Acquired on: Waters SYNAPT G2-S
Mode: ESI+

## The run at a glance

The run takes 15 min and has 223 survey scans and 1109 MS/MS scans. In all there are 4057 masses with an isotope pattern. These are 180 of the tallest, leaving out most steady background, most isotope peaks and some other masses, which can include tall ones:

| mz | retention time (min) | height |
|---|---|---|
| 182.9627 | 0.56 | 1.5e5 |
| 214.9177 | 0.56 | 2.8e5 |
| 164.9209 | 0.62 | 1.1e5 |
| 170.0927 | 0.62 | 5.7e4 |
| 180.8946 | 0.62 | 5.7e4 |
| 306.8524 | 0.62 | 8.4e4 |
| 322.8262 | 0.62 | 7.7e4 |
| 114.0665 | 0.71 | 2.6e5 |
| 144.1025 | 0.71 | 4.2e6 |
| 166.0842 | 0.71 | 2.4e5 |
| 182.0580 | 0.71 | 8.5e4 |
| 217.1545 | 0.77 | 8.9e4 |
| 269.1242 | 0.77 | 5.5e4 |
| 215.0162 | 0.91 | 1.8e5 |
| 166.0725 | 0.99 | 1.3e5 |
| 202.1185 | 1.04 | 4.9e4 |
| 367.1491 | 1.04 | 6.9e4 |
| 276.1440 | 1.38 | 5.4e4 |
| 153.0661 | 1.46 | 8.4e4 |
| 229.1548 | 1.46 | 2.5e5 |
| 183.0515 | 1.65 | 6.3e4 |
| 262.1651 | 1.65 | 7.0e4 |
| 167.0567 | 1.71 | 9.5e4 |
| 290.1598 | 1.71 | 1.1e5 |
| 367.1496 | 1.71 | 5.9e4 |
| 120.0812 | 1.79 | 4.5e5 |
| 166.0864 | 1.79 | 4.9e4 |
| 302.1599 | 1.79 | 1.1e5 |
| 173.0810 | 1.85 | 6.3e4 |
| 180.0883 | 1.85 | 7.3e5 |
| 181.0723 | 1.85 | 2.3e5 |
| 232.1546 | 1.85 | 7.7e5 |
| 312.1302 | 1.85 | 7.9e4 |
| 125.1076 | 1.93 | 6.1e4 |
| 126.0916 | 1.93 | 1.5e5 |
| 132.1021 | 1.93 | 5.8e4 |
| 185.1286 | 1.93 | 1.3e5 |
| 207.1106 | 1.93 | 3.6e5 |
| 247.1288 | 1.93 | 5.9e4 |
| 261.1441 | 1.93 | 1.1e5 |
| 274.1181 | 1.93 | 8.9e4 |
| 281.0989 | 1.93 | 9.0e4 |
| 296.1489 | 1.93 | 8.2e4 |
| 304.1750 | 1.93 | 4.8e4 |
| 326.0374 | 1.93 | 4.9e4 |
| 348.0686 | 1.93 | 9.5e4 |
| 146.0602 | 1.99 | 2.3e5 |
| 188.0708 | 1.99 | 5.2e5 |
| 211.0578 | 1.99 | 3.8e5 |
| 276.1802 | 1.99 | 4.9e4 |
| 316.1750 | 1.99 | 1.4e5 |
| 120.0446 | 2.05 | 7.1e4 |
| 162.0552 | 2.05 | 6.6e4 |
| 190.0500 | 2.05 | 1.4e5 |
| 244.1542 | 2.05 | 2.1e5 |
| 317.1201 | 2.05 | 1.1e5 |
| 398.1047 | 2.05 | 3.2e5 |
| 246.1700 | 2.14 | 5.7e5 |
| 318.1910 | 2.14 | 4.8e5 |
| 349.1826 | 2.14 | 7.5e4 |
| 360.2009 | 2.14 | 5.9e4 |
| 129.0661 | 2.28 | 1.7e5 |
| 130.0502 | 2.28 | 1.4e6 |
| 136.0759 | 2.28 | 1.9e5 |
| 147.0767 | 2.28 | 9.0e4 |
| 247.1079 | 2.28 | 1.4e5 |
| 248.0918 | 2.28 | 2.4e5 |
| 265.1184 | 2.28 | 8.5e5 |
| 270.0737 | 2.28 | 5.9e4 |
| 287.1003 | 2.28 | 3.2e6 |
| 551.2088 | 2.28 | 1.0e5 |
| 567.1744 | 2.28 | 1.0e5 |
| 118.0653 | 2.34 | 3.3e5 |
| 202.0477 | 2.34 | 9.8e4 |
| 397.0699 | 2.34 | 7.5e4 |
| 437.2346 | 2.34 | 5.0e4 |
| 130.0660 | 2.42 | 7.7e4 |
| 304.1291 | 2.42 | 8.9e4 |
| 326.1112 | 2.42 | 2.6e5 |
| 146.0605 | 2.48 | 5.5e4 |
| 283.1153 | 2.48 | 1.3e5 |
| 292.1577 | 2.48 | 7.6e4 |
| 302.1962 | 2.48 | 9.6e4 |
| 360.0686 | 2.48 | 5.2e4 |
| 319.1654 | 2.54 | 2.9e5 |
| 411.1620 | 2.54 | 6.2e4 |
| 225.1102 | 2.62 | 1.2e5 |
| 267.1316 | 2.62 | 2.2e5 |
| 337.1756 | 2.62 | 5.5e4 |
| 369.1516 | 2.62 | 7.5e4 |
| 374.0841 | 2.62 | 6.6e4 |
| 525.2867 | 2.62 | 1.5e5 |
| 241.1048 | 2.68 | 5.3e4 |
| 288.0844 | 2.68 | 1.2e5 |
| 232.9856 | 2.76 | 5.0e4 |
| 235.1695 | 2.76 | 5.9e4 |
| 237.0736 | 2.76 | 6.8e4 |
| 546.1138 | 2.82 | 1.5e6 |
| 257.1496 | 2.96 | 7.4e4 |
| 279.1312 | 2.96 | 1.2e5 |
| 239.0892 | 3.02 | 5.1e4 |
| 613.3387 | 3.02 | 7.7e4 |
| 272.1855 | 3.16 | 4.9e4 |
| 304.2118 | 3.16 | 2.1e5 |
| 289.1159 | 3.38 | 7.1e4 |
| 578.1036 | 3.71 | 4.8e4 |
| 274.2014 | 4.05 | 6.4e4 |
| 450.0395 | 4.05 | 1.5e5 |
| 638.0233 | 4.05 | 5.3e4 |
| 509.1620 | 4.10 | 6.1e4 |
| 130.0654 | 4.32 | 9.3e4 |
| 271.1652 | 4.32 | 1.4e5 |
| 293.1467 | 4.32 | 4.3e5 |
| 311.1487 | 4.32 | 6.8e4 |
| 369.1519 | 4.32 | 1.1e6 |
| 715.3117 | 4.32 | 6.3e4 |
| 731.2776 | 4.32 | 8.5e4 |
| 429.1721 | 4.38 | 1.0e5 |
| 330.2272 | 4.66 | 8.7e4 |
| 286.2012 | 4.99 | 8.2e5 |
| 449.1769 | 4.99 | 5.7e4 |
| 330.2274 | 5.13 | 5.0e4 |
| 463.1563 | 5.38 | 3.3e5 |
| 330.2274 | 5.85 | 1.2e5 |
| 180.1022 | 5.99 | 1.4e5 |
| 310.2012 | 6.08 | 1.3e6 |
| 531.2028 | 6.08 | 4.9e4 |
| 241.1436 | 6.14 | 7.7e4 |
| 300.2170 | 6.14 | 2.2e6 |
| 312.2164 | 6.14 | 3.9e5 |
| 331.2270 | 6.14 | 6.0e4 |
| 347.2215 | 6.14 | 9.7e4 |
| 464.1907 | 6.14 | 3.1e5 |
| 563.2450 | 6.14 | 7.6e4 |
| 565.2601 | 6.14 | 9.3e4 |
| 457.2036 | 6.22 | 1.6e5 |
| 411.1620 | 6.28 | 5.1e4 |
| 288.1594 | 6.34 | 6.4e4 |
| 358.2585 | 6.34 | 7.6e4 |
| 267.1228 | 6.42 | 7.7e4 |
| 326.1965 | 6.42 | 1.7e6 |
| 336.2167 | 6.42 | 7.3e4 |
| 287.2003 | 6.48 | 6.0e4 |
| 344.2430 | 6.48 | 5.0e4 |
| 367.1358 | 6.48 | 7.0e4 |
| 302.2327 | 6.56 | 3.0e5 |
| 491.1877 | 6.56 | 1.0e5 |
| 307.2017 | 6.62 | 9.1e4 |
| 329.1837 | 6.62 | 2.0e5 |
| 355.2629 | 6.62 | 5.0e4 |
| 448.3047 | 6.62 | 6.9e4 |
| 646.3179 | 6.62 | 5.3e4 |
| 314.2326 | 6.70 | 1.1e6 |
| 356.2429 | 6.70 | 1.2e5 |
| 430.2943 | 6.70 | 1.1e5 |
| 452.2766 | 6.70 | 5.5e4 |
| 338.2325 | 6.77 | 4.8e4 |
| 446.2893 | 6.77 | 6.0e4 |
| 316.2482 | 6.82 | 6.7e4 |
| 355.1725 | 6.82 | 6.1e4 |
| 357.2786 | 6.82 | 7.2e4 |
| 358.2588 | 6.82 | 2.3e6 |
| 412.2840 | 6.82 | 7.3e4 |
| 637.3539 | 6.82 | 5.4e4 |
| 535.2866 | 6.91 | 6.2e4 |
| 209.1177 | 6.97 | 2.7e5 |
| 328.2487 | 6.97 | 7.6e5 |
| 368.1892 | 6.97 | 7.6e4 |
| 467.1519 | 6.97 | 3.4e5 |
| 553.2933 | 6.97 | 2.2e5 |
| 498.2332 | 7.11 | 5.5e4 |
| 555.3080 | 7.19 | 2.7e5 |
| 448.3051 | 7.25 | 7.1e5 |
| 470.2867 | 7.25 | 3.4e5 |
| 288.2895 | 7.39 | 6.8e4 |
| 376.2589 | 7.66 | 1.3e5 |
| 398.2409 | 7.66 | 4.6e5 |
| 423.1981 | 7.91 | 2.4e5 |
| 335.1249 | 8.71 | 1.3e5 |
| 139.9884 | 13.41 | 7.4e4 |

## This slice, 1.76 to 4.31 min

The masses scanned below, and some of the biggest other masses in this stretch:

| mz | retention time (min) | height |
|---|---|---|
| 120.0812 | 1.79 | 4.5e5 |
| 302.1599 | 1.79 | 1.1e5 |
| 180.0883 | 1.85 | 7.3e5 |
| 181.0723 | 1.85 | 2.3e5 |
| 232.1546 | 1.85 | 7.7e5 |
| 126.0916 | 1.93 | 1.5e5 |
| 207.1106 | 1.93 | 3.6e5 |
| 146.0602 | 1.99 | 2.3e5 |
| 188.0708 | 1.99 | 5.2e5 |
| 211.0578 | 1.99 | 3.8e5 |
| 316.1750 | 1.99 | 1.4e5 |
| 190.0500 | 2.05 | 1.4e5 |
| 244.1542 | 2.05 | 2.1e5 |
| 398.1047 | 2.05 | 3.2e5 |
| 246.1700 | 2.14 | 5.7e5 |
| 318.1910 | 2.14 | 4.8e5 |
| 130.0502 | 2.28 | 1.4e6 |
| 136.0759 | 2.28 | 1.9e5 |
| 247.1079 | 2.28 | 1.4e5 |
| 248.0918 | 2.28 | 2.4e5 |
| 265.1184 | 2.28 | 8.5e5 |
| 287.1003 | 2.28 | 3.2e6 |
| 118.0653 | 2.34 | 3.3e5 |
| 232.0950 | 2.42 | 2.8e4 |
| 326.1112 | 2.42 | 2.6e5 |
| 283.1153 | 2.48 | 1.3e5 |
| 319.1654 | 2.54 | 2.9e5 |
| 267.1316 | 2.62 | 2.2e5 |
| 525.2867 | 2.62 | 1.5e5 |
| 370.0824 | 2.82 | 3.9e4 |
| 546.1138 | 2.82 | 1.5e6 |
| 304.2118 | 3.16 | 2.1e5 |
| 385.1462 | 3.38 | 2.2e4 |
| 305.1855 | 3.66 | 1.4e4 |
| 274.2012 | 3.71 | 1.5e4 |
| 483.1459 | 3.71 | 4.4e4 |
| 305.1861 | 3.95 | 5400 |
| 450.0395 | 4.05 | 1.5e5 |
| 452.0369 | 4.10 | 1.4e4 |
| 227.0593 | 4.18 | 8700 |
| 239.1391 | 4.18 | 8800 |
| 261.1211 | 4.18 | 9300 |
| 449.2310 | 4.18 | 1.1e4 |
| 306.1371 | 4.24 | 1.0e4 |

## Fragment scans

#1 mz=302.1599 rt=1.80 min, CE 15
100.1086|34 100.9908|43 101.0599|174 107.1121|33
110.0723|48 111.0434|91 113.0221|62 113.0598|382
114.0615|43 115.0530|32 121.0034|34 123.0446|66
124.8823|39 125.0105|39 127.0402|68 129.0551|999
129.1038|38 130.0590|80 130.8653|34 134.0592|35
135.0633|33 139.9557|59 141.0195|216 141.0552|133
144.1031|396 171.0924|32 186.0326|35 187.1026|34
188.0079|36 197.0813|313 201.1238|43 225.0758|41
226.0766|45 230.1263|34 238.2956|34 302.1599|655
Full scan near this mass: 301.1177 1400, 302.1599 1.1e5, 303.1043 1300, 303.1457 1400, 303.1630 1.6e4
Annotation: Composition C14H24NO6+; not identified further.
Fragment ions:
  101.0599 C5H9O2+
  111.0434 C6H7O2+
  113.0221 C5H5O3+
  113.0598 C6H9O2+
  123.0446 C7H7O2+
  127.0402 C6H7O3+
  129.0551 C6H9O3+
  141.0195 C6H5O4+
  141.0552 C7H9O3+
  144.1031 C7H14NO2+
  197.0813 C10H13O4+
  225.0758 C11H13O5+
  302.1599 precursor

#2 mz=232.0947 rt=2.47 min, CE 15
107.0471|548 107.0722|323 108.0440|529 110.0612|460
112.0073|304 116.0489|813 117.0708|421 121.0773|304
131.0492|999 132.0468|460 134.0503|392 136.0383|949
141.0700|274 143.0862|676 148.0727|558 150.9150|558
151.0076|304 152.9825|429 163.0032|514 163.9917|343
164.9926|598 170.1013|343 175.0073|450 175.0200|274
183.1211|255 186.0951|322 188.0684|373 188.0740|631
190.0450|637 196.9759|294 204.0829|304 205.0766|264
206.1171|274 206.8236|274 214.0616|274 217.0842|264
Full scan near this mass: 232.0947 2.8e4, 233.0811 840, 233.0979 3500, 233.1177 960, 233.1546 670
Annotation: By mass alone: 117.0708 C9H9+, 110.0612 C6H8NO+. No formula scored well. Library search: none.

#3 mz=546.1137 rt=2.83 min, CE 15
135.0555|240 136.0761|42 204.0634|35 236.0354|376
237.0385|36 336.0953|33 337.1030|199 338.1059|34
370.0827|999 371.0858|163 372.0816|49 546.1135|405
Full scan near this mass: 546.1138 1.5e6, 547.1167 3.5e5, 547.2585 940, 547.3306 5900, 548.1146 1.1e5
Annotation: Ion C22H23F3N3O8S+, likely [M+H]+ of C22H22F3N3O8S; structure open.
Chance of each structure for C22H22F3N3O8S [M+H]+:
  Cc1c(OCC(F)(F)F)ccnc1CSc1nc2ccc(OC3OC(C(=O)O)C(O)C(O)C3O)cc2[nH]1 (0.45)
  Cc1c(OCC(F)(F)F)ccnc1CSc1nc2c(OC3OC(C(=O)O)C(O)C(O)C3O)cccc2[nH]1 (in silico) (0.04)
  Cc1c(OCC(F)(F)F)ccnc1CSc1nc2c(O)cccc2n1C1OC(C(=O)O)C(O)C(O)C1O (in silico) (0.03)
  other (0.48)

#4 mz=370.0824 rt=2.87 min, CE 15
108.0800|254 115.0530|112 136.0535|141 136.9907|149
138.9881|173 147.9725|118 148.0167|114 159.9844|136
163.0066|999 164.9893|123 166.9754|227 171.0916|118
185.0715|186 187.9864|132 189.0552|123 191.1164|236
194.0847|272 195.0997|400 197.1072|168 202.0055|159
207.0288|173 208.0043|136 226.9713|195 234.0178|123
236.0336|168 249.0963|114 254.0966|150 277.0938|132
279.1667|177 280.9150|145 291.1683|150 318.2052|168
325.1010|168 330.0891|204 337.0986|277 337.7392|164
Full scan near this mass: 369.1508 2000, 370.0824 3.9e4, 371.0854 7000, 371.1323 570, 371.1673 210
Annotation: Candidate ion formulas, none certain: C16H15F3N3O2S+, score 0.89. Top candidate: [M+H]+ of C16H14F3N3O2S. If C16H15F3N3O2S+: assigned ions: 277.0938 C15H12F3N2+, 191.1164 C11H15N2O+, 164.9893 C4F3N2O2+, 148.0167 C3H6N3O2S+, 136.0535 C3H10N3OS+, 115.0530 C9H7+, 108.0800 C7H10N+. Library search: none.

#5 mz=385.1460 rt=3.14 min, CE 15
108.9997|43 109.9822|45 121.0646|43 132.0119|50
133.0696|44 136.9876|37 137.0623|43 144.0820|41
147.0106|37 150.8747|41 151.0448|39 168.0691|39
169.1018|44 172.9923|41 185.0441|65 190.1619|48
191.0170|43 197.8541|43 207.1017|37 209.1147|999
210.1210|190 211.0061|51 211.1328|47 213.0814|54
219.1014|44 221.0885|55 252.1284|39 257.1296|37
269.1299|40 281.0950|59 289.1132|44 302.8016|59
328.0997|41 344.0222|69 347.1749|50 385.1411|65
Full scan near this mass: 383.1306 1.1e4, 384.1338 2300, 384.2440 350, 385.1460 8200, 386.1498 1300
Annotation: Ion formula probably C16H26NaO9+.
Fragment ions:
  121.0646 C8H9O+
  169.1018 C13H13+
  185.0441 C8H9O5+
  191.0170 C4H8NaO7+
  209.1147 C10H18NaO3+
  211.1328 C12H19O3+
  219.1014 C13H15O3+

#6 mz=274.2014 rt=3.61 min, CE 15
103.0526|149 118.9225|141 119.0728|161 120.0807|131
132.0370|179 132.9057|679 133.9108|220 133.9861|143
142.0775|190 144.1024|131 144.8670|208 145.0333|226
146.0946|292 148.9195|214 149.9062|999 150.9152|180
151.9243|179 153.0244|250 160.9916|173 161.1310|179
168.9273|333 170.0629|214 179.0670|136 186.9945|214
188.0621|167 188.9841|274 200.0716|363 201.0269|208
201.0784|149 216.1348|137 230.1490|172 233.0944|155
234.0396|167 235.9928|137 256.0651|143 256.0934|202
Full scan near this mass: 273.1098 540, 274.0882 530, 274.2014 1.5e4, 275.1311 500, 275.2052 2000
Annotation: No formula scored well. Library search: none.

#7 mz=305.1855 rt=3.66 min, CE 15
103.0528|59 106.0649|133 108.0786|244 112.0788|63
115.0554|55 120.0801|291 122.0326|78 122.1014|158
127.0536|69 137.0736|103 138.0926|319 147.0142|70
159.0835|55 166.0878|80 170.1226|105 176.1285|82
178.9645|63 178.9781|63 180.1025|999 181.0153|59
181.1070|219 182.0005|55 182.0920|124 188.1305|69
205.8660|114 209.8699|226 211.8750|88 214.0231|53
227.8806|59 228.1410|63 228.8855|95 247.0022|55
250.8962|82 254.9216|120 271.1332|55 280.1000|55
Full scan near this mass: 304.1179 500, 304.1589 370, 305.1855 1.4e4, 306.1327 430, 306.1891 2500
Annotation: Composition C17H25N2O3+; not identified further. This scan alone may not settle the call.
Fragment ions:
  106.0649 C7H8N+
  115.0554 C9H7+
  120.0801 C8H10N+
  127.0536 C10H7+
  138.0926 C8H12NO+
  166.0878 C9H12NO2+
  176.1285 C8H18NO3+
  180.1025 C10H14NO2+

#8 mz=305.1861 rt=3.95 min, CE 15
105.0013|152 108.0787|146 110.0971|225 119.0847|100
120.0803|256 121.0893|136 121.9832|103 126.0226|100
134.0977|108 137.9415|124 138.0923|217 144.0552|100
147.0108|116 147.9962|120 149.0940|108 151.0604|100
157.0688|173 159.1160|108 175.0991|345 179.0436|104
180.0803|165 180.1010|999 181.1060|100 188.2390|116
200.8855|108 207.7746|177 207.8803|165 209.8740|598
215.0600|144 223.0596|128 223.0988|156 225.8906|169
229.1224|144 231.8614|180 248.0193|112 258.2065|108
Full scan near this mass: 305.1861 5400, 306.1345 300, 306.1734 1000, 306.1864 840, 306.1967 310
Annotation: Ion formula probably C17H25N2O3+. This ion alone may not settle the call. Much of the strong signal is not assigned to this ion.

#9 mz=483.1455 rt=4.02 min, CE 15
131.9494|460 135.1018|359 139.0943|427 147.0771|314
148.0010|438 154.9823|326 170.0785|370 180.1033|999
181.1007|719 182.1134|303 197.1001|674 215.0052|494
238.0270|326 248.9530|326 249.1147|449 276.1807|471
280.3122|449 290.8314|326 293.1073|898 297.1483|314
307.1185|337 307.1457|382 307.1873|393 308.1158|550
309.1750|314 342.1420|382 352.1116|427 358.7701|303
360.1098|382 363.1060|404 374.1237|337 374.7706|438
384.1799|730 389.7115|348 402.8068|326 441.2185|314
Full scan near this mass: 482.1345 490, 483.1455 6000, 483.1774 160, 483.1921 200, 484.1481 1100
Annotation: Ion formula probably C20H28NaO12+. This scan alone may not settle the call.

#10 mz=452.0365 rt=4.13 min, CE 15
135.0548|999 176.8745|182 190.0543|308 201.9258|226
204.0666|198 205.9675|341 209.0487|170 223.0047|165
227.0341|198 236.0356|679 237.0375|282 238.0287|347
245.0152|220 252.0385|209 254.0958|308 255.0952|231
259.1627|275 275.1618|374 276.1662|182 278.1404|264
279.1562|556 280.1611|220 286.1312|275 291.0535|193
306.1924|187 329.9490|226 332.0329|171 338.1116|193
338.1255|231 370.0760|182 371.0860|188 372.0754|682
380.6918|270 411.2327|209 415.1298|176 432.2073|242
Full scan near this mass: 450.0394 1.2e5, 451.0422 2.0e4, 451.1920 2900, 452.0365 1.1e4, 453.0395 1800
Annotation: [M+H]+ of C16H14F3N3O5S2; a weak lead is Cc1c(OCC(F)(F)F)ccnc1CSc1nc2ccc(OS(=O)(=O)O)cc2[nH]1 or something close to it. What was isolated is the M+2 isotope of that ion.

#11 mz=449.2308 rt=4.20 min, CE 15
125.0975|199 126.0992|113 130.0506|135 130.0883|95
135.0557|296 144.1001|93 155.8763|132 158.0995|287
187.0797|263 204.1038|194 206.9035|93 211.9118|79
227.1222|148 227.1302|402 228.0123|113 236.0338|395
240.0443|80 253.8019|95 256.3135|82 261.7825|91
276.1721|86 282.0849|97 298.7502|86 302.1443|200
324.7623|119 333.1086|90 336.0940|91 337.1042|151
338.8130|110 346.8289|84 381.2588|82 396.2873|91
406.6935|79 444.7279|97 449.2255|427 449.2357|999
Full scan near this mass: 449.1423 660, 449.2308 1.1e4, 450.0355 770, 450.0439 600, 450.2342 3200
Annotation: By mass alone: 125.0975 C8H13O+. Candidate ion formulas, none certain: C20H37N2O7S+, score 0.12. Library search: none.

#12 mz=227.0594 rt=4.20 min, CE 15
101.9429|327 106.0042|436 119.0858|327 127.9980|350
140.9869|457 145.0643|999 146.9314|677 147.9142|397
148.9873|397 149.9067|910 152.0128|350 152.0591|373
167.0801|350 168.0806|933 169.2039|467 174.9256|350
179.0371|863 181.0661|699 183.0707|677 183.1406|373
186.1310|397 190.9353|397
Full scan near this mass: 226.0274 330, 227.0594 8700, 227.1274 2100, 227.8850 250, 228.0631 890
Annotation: Ion formula probably C8H11N4O2S+. This scan alone may not settle the call. Much of the strong signal is not assigned to this ion.

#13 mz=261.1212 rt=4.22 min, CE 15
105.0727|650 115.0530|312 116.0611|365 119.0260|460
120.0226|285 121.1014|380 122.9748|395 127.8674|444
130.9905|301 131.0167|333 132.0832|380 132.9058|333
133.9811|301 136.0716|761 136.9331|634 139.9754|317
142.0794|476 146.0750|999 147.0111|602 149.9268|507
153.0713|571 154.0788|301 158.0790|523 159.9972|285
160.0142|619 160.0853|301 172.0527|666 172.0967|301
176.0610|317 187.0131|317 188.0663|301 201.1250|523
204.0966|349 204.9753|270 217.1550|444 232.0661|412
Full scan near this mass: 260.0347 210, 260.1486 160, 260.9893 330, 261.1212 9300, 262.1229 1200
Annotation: Ion formula probably C12H18N2NaO3+. This ion alone may not settle the call. Much of the strong signal is not assigned to this ion.

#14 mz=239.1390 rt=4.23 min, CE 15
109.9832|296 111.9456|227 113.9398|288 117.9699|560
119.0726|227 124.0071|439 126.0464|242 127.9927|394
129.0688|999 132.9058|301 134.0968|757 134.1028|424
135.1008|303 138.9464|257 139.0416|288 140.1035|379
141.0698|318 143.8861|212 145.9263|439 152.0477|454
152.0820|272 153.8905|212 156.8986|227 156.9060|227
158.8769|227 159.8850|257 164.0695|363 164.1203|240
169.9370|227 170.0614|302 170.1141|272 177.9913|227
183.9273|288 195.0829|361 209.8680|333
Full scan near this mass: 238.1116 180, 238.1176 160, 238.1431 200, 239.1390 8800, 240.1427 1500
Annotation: Composition C12H19N2O3+; not identified further. This scan alone may not settle the call. Much of the strong signal is not assigned to this ion.

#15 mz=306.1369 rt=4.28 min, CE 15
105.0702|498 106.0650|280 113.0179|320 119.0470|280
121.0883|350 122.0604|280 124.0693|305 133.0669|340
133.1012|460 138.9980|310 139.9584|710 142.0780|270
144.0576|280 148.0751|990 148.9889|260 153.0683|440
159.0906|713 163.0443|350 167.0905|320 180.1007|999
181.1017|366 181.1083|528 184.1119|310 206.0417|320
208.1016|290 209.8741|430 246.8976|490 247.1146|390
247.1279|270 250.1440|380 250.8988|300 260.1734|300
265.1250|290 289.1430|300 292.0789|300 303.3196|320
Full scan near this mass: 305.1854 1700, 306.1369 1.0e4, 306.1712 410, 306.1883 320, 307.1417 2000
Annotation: By mass alone: 133.1012 C10H13+, 106.0650 C7H8N+, 105.0702 C8H9+. No formula scored well. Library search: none.

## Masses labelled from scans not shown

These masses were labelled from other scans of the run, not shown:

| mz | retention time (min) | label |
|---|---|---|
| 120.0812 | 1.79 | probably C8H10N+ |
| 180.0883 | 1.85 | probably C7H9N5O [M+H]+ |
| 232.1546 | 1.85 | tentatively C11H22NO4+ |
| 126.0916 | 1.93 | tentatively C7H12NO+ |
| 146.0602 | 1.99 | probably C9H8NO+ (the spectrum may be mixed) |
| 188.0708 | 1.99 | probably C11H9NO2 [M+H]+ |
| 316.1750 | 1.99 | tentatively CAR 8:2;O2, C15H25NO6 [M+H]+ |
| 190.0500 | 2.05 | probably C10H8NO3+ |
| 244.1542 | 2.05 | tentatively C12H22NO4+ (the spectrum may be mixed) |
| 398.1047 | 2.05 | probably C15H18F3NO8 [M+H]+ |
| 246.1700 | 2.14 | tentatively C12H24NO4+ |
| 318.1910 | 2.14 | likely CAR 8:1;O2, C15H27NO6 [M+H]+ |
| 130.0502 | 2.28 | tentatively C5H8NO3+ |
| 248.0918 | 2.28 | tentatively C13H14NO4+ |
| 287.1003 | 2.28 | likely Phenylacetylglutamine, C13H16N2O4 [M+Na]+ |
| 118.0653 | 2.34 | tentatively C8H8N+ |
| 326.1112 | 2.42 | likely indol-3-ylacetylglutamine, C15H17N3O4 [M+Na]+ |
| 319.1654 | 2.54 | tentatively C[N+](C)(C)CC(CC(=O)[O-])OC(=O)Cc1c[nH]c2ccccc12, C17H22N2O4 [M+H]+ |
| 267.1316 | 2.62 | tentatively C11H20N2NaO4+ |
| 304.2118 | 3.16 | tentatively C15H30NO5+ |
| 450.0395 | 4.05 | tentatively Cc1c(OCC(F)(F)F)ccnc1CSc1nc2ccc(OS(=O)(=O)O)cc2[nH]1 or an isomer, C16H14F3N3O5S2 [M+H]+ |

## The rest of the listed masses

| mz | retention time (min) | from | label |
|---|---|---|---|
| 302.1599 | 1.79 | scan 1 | C14H24NO6+ |
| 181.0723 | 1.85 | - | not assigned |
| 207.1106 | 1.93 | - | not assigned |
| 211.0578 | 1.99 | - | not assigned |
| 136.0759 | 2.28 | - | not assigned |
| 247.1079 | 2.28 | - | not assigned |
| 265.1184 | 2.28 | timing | probably [M+H]+ of the molecule that gives 287.1003 (likely Phenylacetylglutamine) |
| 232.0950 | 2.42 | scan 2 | not assigned |
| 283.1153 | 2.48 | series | probably a PEG-type polymer or detergent, in a series with steps of C2H4O |
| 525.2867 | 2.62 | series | probably a PEG-type polymer or detergent, in a series with steps of C2H4O |
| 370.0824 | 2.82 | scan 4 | not assigned |
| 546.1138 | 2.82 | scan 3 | probably C22H22F3N3O8S [M+H]+ |
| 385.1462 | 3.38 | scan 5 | tentatively C16H26NaO9+ |
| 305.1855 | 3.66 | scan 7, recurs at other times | probably C17H25N2O3+ (perhaps background, or a peak's tail) |
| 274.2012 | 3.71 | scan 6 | not assigned |
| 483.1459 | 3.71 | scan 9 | tentatively C20H28NaO12+ |
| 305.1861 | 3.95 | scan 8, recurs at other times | tentatively C17H25N2O3+ (the spectrum may be mixed) (perhaps background, or a peak's tail) |
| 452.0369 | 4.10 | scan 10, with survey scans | probably an isotope peak of 450.0395 |
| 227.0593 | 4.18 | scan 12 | tentatively C8H11N4O2S+ (the spectrum may be mixed) |
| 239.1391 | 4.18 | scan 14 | probably C12H19N2O3+ (the spectrum may be mixed) |
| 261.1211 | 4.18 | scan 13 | tentatively C12H18N2NaO3+ (the spectrum may be mixed) |
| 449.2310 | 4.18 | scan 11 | not assigned |
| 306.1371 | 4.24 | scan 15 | not assigned |

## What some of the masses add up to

- At 2.28 min, 2 masses probably come from one molecule, likely Phenylacetylglutamine (C13H16N2O4): 287.1003 [M+Na]+ and 265.1184 [M+H]+.